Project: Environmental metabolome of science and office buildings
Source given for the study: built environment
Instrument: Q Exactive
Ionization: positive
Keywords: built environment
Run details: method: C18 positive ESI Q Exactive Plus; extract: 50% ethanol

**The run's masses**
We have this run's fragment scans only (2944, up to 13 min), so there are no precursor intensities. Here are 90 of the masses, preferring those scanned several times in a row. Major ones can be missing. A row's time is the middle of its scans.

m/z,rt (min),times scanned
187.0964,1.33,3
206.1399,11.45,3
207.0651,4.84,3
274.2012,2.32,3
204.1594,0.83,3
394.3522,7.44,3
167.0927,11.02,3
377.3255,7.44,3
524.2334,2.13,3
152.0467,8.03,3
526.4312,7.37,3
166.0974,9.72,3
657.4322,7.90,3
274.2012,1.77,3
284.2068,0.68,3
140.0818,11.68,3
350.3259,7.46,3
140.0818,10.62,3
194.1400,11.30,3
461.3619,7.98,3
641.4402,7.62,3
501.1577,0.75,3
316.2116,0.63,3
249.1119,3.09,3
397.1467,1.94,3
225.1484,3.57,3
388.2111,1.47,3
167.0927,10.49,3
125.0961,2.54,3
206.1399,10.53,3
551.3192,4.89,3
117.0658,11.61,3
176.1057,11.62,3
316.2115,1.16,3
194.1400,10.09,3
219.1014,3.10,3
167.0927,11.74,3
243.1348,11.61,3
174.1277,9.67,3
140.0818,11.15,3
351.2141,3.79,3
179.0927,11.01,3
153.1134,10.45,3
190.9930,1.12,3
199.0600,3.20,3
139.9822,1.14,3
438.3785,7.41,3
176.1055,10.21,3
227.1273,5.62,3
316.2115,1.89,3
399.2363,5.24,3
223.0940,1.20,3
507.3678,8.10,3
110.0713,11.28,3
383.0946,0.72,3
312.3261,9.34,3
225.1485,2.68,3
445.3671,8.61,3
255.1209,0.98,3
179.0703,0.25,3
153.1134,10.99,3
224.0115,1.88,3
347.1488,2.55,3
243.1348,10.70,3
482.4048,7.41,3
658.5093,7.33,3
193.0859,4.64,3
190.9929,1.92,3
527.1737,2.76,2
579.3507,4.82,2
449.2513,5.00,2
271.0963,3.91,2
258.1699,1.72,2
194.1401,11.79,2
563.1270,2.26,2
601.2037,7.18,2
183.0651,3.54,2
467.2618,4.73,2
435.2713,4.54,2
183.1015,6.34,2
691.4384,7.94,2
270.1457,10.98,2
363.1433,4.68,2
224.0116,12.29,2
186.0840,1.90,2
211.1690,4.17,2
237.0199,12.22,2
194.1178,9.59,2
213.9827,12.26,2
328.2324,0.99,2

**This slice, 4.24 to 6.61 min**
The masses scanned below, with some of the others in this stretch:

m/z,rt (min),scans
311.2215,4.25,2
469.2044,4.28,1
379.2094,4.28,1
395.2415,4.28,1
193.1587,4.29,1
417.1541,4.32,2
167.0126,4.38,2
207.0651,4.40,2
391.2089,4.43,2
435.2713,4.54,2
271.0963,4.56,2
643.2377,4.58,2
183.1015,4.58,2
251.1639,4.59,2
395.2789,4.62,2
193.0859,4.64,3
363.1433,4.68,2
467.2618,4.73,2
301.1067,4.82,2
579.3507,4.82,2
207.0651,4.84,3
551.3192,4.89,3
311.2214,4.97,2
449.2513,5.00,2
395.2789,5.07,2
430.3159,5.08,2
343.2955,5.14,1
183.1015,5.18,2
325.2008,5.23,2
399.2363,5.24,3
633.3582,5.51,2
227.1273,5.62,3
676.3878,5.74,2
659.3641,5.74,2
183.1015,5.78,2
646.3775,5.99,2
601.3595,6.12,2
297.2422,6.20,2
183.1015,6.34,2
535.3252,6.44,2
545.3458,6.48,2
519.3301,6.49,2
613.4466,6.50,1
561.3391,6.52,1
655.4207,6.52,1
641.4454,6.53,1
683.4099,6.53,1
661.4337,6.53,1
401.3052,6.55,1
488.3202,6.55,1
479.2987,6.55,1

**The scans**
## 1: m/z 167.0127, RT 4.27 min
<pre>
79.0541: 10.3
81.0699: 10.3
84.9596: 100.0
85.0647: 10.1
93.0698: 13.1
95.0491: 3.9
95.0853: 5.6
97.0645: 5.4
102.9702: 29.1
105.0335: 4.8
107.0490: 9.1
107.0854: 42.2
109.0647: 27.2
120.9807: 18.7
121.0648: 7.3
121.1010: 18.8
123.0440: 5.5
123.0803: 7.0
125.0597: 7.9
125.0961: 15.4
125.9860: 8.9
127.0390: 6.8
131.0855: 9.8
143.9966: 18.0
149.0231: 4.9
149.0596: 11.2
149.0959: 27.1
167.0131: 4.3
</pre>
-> Reads as inorganic or metal-containing ion. This scan alone may not settle the call.

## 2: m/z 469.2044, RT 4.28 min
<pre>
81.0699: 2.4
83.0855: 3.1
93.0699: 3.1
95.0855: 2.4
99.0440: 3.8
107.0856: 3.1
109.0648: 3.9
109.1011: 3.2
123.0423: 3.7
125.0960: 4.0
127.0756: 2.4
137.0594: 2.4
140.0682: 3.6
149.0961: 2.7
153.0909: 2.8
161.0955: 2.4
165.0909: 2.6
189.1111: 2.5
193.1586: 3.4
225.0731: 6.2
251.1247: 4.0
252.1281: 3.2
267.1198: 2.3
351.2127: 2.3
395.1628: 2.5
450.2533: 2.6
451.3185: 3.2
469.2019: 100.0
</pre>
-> C21H34NaO10+; most likely C21H34O10 as [M+Na]+. No structure assigned.
Annotated peaks:
81.0699 C6H9+
83.0855 C6H11+
93.0699 C7H9+
95.0855 C7H11+
99.0440 C5H7O2+
107.0856 C8H11+
109.0648 C7H9O+
109.1011 C8H13+
123.0423 C5H8NaO2+
127.0756 C7H11O2+
137.0594 C8H9O2+
149.0961 C10H13O+
153.0909 C9H13O2+
161.0955 C11H13O+
165.0909 C10H13O2+
189.1111 C9H17O4+
193.1586 C13H21O+
225.0731 C9H14NaO5+
251.1247 C12H20NaO4+
267.1198 C12H20NaO5+
469.2019 C21H34NaO10+ (precursor)

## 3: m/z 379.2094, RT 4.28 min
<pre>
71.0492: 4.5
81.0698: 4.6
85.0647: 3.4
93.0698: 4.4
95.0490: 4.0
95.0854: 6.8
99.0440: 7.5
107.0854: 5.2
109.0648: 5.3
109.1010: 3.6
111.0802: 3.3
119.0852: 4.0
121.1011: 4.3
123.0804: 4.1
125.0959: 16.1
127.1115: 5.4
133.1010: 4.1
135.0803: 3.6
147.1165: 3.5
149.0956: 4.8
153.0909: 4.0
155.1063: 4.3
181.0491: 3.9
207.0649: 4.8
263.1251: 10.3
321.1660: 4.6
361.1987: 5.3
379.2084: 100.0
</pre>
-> Best ion formula, uncertain: C19H32NaO6+. This ion alone may not settle the call.
Annotated peaks:
71.0492 C4H7O+
81.0698 C6H9+
85.0647 C5H9O+
93.0698 C7H9+
95.0490 C6H7O+
95.0854 C7H11+
99.0440 C5H7O2+
107.0854 C8H11+
109.0648 C7H9O+
109.1010 C8H13+
111.0802 C7H11O+
119.0852 C9H11+
123.0804 C8H11O+
127.1115 C8H15O+
133.1010 C10H13+
135.0803 C9H11O+
147.1165 C11H15+
149.0956 C10H13O+
153.0909 C9H13O2+
155.1063 C9H15O2+
181.0491 C9H9O4+
207.0649 C11H11O4+
263.1251 C13H20NaO4+
321.1660 C16H26NaO5+ (C3H6O lost)
361.1987 C19H30NaO5+ (H2O lost)
379.2084 C19H32NaO6+ (precursor)

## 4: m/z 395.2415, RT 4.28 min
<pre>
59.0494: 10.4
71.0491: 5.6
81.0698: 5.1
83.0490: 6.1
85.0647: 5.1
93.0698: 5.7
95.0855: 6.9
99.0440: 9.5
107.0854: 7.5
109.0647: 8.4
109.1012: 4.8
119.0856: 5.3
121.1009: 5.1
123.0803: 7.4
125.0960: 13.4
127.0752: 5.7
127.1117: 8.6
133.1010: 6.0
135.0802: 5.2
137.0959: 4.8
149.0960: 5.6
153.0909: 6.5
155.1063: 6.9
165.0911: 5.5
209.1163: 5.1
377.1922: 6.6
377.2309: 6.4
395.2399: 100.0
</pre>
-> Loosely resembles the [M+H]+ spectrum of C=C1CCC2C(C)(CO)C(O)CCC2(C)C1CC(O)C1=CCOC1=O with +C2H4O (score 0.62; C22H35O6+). Candidate ion formulas, none certain: C22H35O6+ 0.80. If C22H35O6+: assigned product ions: 377.2309 C22H33O5+, 209.1163 C12H17O3+, 165.0911 C10H13O2+, 155.1063 C9H15O2+, 153.0909 C9H13O2+, 149.0960 C10H13O+, 137.0959 C9H13O+, 135.0802 C9H11O+, 133.1010 C10H13+, 127.1117 C8H15O+, 127.0752 C7H11O2+, 123.0803 C8H11O+, 119.0856 C9H11+, 109.1012 C8H13+, 109.0647 C7H9O+, 107.0854 C8H11+, 99.0440 C5H7O2+, 95.0855 C7H11+, 93.0698 C7H9+, 85.0647 C5H9O+, 83.0490 C5H7O+, 81.0698 C6H9+, 71.0491 C4H7O+, 59.0494 C3H7O+. Losses from the precursor: H2O to 377.2309.

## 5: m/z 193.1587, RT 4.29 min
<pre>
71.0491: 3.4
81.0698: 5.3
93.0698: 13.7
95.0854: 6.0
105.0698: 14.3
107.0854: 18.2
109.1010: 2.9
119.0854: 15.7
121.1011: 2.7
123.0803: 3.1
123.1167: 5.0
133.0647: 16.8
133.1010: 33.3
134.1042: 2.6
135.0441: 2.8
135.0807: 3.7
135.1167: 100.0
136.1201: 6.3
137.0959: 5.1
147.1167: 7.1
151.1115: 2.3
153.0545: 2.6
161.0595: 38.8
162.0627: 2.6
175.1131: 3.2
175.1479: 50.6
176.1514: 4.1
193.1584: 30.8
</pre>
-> C13H21O+; most likely C13H20O as [M+H]+. No structure assigned.
Annotated peaks:
81.0698 C6H9+
93.0698 C7H9+
95.0854 C7H11+ (C6H10O lost)
105.0698 C8H9+ (C5H12O lost)
107.0854 C8H11+ (C5H10O lost)
119.0854 C9H11+ (C4H10O lost)
123.1167 C9H15+ (C4H6O lost)
133.1010 C10H13+ (C3H8O lost)
135.1167 C10H15+ (C3H6O lost)
137.0959 C9H13O+ (C4H8 lost)
147.1167 C11H15+ (C2H6O lost)
175.1479 C13H19+ (H2O lost)
193.1584 C13H21O+ (precursor)

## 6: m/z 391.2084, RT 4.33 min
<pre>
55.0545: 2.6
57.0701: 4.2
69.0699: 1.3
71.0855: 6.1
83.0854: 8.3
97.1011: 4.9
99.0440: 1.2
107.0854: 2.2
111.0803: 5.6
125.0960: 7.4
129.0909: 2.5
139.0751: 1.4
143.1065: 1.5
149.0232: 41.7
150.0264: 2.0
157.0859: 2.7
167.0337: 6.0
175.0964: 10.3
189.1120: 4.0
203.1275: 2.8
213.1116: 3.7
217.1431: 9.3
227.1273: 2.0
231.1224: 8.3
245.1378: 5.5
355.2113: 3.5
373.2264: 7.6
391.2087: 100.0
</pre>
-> C20H32NaO6+; most likely C20H32O6 as [M+Na]+. No structure assigned. This scan alone may not settle the call.
Annotated peaks:
55.0545 C4H7+
57.0701 C4H9+
71.0855 C5H11+
83.0854 C6H11+
97.1011 C7H13+
107.0854 C8H11+
111.0803 C7H11O+
129.0909 C7H13O2+
149.0232 C8H5O3+
157.0859 C8H13O3+
167.0337 C8H7O4+
175.0964 C8H15O4+
189.1120 C9H17O4+
203.1275 C10H19O4+
213.1116 C11H17O4+
217.1431 C11H21O4+
227.1273 C12H19O4+
231.1224 C11H19O5+
245.1378 C12H21O5+
355.2113 C19H31O6+ (CHNa lost)
391.2087 C20H32NaO6+ (precursor)

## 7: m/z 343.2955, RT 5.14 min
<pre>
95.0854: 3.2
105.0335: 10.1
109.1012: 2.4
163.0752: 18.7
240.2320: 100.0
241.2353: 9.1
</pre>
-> Formula C19H39N2O3, ion [M]+. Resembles Lauramidopropyl betaine (C(=O)(CCCCCCCCCCC)NCCC[N+](C)(C)CC(=O)O) but not peak for peak; possibly an isomer. Chain isomers are possible. Compound class: Organic acids and derivatives / Carboxylic acids and derivatives.
Annotated peaks:
95.0854 C7H11+
109.1012 C8H13+
240.2320 C15H30NO+

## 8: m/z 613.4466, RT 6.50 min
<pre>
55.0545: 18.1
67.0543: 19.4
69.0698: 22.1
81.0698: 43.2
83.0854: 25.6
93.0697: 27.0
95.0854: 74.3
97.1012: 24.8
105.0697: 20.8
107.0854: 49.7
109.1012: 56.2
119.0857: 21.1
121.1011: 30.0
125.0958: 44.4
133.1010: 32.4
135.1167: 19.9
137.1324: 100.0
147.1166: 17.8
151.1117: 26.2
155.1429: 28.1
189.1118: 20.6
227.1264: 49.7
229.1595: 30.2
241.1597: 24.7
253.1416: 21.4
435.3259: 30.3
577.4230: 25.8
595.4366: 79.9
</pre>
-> Best ion formula, uncertain: C38H61O6+.
Annotated peaks:
55.0545 C4H7+
67.0543 C5H7+
69.0698 C5H9+
81.0698 C6H9+
83.0854 C6H11+
93.0697 C7H9+
95.0854 C7H11+
97.1012 C7H13+
105.0697 C8H9+
107.0854 C8H11+
109.1012 C8H13+
119.0857 C9H11+
133.1010 C10H13+
135.1167 C10H15+
137.1324 C10H17+
147.1166 C11H15+
151.1117 C10H15O+
155.1429 C10H19O+
189.1118 C9H17O4+
229.1595 C16H21O+
435.3259 C30H43O2+
577.4230 C38H57O4+ (2 H2O lost)
595.4366 C38H59O5+ (H2O lost)

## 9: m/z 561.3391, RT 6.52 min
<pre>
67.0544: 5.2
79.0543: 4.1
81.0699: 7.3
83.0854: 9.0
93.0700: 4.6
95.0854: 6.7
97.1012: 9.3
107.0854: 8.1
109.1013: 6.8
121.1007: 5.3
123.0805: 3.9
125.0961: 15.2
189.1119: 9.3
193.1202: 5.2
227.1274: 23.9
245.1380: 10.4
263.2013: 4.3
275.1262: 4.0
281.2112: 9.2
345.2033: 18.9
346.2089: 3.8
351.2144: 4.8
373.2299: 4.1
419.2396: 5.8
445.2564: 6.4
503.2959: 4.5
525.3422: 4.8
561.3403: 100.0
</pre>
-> Best ion formula, uncertain: C30H50NaO8+.
Annotated peaks:
67.0544 C5H7+
79.0543 C6H7+
81.0699 C6H9+
83.0854 C6H11+
93.0700 C7H9+
95.0854 C7H11+
97.1012 C7H13+
107.0854 C8H11+
109.1013 C8H13+
123.0805 C8H11O+
189.1119 C9H17O4+
193.1202 C10H18NaO2+
227.1274 C12H19O4+
245.1380 C12H21O5+
263.2013 C17H27O2+
275.1262 C14H20NaO4+
281.2112 C17H29O3+
345.2033 C19H30NaO4+
351.2144 C18H32NaO5+
419.2396 C22H36NaO6+
445.2564 C24H38NaO6+
503.2959 C27H44NaO7+ (C3H6O lost)
525.3422 C29H49O8+ (CHNa lost)
561.3403 C30H50NaO8+ (precursor)

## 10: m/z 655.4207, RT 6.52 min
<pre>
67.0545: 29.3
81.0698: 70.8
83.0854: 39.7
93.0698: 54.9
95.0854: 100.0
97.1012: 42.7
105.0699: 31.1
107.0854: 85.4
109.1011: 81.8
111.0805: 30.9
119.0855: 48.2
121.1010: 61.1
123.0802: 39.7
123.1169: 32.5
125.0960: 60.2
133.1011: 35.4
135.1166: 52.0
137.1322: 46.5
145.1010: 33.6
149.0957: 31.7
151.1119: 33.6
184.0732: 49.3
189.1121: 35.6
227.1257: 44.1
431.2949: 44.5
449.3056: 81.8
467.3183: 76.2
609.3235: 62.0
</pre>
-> Candidate ion formulas, none certain: C40H55N4O4+ 0.14. By mass alone: 151.1119 C10H15O+, 149.0957 C10H13O+, 145.1010 C11H13+, 137.1322 C10H17+, 135.1166 C10H15+, 133.1011 C10H13+, 123.1169 C9H15+, 123.0802 C8H11O+, 119.0855 C9H11+, 111.0805 C7H11O+, 109.1011 C8H13+, 107.0854 C8H11+, 105.0699 C8H9+, 97.1012 C7H13+, 95.0854 C7H11+, 93.0698 C7H9+, 83.0854 C6H11+, 81.0698 C6H9+, 67.0545 C5H7+.

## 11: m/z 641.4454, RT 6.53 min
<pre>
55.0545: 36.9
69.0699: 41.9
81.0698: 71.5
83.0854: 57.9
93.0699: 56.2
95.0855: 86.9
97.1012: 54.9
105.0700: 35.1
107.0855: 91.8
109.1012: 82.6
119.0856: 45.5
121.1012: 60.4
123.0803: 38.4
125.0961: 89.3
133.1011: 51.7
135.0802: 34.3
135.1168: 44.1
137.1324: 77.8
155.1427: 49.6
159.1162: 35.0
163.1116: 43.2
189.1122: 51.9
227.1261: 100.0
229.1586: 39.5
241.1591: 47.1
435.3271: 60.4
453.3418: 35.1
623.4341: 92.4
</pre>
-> Losses from the precursor: H2O to 623.4341. By mass alone: 163.1116 C11H15O+, 159.1162 C12H15+, 155.1427 C10H19O+, 137.1324 C10H17+, 135.1168 C10H15+, 135.0802 C9H11O+, 133.1011 C10H13+, 123.0803 C8H11O+, 119.0856 C9H11+, 109.1012 C8H13+, 107.0855 C8H11+, 105.0700 C8H9+, 97.1012 C7H13+, 95.0855 C7H11+, 93.0699 C7H9+, 83.0854 C6H11+, 81.0698 C6H9+, 69.0699 C5H9+, 55.0545 C4H7+.

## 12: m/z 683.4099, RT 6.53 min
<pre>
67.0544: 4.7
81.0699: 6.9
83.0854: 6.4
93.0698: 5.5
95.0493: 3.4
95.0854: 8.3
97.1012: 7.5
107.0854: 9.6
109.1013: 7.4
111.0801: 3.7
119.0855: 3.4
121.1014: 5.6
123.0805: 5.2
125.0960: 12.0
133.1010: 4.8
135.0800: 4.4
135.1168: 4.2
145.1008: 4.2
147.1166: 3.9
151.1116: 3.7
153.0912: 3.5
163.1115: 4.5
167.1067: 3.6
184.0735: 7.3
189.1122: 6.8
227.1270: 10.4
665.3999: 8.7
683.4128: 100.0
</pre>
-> Candidate ion formulas, none certain: C47H55O4+ 0.48; C35H59N2O11+ 0.35. Losses from the precursor: H2O to 665.3999. By mass alone: 167.1067 C10H15O2+, 163.1115 C11H15O+, 153.0912 C9H13O2+, 151.1116 C10H15O+, 147.1166 C11H15+, 145.1008 C11H13+, 135.1168 C10H15+, 135.0800 C9H11O+, 133.1010 C10H13+, 123.0805 C8H11O+, 119.0855 C9H11+, 111.0801 C7H11O+, 109.1013 C8H13+, 107.0854 C8H11+, 97.1012 C7H13+, 95.0854 C7H11+, 95.0493 C6H7O+, 93.0698 C7H9+, 83.0854 C6H11+, 81.0699 C6H9+, 67.0544 C5H7+.

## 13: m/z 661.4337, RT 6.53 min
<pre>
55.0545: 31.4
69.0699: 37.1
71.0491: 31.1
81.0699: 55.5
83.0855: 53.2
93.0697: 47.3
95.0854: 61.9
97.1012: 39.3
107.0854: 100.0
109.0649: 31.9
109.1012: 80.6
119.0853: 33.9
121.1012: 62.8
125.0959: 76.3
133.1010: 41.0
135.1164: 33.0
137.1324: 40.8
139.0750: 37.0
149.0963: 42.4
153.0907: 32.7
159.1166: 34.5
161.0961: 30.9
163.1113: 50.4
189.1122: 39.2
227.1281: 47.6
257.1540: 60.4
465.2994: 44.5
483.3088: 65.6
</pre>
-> Candidate ion formulas, none certain: C37H62N2O6P+ 0.14. By mass alone: 163.1113 C11H15O+, 159.1166 C12H15+, 149.0963 C10H13O+, 137.1324 C10H17+, 135.1164 C10H15+, 133.1010 C10H13+, 119.0853 C9H11+, 109.1012 C8H13+, 109.0649 C7H9O+, 107.0854 C8H11+, 97.1012 C7H13+, 95.0854 C7H11+, 93.0697 C7H9+, 83.0855 C6H11+, 81.0699 C6H9+, 71.0491 C4H7O+, 69.0699 C5H9+, 55.0545 C4H7+.

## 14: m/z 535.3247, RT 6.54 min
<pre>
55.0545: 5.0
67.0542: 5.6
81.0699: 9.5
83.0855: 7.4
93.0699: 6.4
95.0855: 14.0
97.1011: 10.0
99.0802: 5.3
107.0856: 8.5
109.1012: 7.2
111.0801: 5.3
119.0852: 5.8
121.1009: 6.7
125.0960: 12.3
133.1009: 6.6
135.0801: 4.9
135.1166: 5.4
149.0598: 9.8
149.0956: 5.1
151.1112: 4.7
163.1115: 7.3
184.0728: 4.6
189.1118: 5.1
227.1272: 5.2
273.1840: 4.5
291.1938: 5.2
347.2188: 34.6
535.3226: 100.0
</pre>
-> Candidate ion formulas, none certain: C28H48NaO8+ 0.27. By mass alone: 163.1115 C11H15O+, 151.1112 C10H15O+, 149.0956 C10H13O+, 135.1166 C10H15+, 135.0801 C9H11O+, 133.1009 C10H13+, 119.0852 C9H11+, 111.0801 C7H11O+, 109.1012 C8H13+, 107.0856 C8H11+, 99.0802 C6H11O+, 97.1011 C7H13+, 95.0855 C7H11+, 93.0699 C7H9+, 83.0855 C6H11+, 81.0699 C6H9+, 67.0542 C5H7+, 55.0545 C4H7+.

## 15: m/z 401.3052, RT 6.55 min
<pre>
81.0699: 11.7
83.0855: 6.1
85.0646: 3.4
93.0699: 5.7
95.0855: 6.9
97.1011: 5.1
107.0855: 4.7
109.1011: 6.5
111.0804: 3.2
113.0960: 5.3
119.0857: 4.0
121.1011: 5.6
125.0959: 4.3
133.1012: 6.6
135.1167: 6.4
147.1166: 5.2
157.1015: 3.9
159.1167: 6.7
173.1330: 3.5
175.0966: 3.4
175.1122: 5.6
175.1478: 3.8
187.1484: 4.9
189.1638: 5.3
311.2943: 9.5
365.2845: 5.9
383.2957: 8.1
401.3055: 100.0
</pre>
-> Best ion formula, uncertain: C26H41O3+.
Annotated peaks:
81.0699 C6H9+
83.0855 C6H11+
85.0646 C5H9O+
93.0699 C7H9+
95.0855 C7H11+
97.1011 C7H13+
107.0855 C8H11+
109.1011 C8H13+
111.0804 C7H11O+
113.0960 C7H13O+
119.0857 C9H11+
133.1012 C10H13+
135.1167 C10H15+
147.1166 C11H15+
157.1015 C12H13+
159.1167 C12H15+
173.1330 C13H17+
175.1122 C12H15O+
175.1478 C13H19+
187.1484 C14H19+
189.1638 C14H21+
365.2845 C26H37O+ (2 H2O lost)
401.3055 C26H41O3+ (precursor)
Structure candidates for C26H40O3 [M+H]+, most likely first:
Inecalcitol, CC(CC#CC(C)(C)O)C1CCC2C(=CC=C3CC(O)CC(O)C3)CCCC21C (0.21)
CCC(=O)CCC(C)C1CCC2C3C(=O)C=C4CC(O)CCC4(C)C3CCC12C (in silico) (0.05)
CC(=O)C(C)CC(C)C1CCC2C3C(=O)CC4CC(=O)CCC4(C)C3CCC12C (0.05)
CC=C1C(=O)C2C(CCC3(C)C(C(C)CCC=O)CCC23)C2(C)CCC(O)CC12 (0.04)
something else (0.65)

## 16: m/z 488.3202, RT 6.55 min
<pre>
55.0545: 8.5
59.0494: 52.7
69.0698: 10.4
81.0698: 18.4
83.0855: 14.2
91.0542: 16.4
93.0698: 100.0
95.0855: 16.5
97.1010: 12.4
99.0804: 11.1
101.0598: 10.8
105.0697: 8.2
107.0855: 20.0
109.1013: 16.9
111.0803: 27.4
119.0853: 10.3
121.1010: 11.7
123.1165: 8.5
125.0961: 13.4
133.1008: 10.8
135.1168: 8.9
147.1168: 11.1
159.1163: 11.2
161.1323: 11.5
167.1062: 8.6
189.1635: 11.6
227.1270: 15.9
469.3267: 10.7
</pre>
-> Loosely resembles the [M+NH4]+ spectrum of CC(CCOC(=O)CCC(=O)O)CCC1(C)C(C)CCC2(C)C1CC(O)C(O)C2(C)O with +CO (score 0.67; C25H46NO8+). Candidate ion formulas, none certain: C25H46NO8+ 0.30. By mass alone: 161.1323 C12H17+, 159.1163 C12H15+, 147.1168 C11H15+, 135.1168 C10H15+, 133.1008 C10H13+, 123.1165 C9H15+, 119.0853 C9H11+, 111.0803 C7H11O+, 109.1013 C8H13+, 107.0855 C8H11+, 105.0697 C8H9+, 101.0598 C5H9O2+, 99.0804 C6H11O+, 97.1010 C7H13+, 95.0855 C7H11+, 93.0698 C7H9+, 91.0542 C7H7+, 83.0855 C6H11+, 81.0698 C6H9+, 69.0698 C5H9+, 59.0494 C3H7O+, 55.0545 C4H7+.

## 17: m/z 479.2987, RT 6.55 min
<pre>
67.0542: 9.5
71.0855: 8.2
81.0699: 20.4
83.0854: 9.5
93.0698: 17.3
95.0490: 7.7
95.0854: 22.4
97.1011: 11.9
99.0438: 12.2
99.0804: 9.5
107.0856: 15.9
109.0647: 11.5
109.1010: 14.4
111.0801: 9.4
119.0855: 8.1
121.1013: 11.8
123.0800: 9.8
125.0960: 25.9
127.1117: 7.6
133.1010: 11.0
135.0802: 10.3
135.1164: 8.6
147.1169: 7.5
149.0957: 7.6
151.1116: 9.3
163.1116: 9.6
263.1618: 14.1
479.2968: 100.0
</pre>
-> Candidate ion formulas, none certain: C27H43O7+ 0.18. By mass alone: 163.1116 C11H15O+, 151.1116 C10H15O+, 149.0957 C10H13O+, 147.1169 C11H15+, 135.1164 C10H15+, 135.0802 C9H11O+, 133.1010 C10H13+, 127.1117 C8H15O+, 123.0800 C8H11O+, 119.0855 C9H11+, 111.0801 C7H11O+, 109.1010 C8H13+, 109.0647 C7H9O+, 107.0856 C8H11+, 99.0804 C6H11O+, 99.0438 C5H7O2+, 97.1011 C7H13+, 95.0854 C7H11+, 95.0490 C6H7O+, 93.0698 C7H9+, 83.0854 C6H11+, 81.0699 C6H9+, 71.0855 C5H11+, 67.0542 C5H7+.

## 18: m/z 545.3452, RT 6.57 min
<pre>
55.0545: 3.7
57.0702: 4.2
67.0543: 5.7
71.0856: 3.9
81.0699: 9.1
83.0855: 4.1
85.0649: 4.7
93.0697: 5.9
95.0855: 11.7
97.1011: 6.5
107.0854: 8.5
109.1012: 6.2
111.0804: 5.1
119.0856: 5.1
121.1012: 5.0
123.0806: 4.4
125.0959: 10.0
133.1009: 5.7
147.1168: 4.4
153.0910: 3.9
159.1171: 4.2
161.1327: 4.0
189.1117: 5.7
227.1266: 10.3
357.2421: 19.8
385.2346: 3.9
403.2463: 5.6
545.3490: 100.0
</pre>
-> Best ion formula, uncertain: C32H49O7+. This scan alone may not settle the call.
Annotated peaks:
55.0545 C4H7+
57.0702 C4H9+
67.0543 C5H7+
71.0856 C5H11+
81.0699 C6H9+
83.0855 C6H11+
85.0649 C5H9O+
93.0697 C7H9+
95.0855 C7H11+
97.1011 C7H13+
107.0854 C8H11+
109.1012 C8H13+
111.0804 C7H11O+
119.0856 C9H11+
123.0806 C8H11O+
133.1009 C10H13+
147.1168 C11H15+
153.0910 C9H13O2+
159.1171 C12H15+
161.1327 C12H17+
189.1117 C9H17O4+
357.2421 C23H33O3+
403.2463 C24H35O5+
545.3490 C32H49O7+ (precursor)

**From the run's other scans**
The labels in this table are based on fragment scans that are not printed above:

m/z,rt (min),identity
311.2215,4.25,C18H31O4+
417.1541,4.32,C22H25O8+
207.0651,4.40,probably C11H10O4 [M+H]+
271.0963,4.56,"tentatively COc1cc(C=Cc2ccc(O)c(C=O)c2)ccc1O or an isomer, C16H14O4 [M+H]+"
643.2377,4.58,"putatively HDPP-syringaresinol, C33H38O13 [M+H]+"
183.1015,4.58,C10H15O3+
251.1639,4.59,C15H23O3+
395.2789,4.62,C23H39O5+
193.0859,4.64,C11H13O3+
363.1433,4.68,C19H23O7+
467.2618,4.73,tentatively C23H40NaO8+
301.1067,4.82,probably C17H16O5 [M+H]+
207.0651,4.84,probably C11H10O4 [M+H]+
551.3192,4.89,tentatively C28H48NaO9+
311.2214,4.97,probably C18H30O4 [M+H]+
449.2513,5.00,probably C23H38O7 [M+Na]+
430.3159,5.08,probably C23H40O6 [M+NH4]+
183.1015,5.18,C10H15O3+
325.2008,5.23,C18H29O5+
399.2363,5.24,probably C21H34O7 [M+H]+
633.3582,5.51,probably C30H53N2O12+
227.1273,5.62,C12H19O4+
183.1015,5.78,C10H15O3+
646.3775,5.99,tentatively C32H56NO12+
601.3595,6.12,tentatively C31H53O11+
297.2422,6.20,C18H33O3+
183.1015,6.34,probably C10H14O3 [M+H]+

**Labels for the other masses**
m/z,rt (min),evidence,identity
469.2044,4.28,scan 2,probably C21H34O10 [M+Na]+
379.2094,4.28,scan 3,tentatively C19H32NaO6+
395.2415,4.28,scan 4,unlabelled
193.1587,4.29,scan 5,probably C13H20O [M+H]+
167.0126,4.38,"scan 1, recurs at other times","probably an inorganic or metal-containing ion (perhaps background, or a peak's tail)"
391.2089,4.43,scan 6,probably C20H32O6 [M+Na]+
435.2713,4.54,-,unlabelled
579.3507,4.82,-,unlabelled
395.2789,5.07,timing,probably [M+H-H2O]+ of the molecule that gives 430.3159 (C23H40O6)
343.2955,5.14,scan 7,"tentatively Lauramidopropyl betaine or an isomer, C19H39N2O3 [M]+, usually a lab contaminant"
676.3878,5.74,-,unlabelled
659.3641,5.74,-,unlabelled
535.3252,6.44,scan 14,unlabelled
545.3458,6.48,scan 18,tentatively C32H49O7+
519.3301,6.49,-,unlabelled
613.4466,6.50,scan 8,tentatively C38H61O6+
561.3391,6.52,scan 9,tentatively C30H50NaO8+
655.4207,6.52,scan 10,unlabelled
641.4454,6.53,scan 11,unlabelled
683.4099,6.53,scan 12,unlabelled
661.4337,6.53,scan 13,unlabelled
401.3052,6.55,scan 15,tentatively C26H41O3+
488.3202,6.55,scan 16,unlabelled
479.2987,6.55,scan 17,unlabelled

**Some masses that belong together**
- At 5.08 min, 2 masses probably come from one molecule, C23H40O6: 430.3159 [M+NH4]+ and 395.2789 [M+H-H2O]+.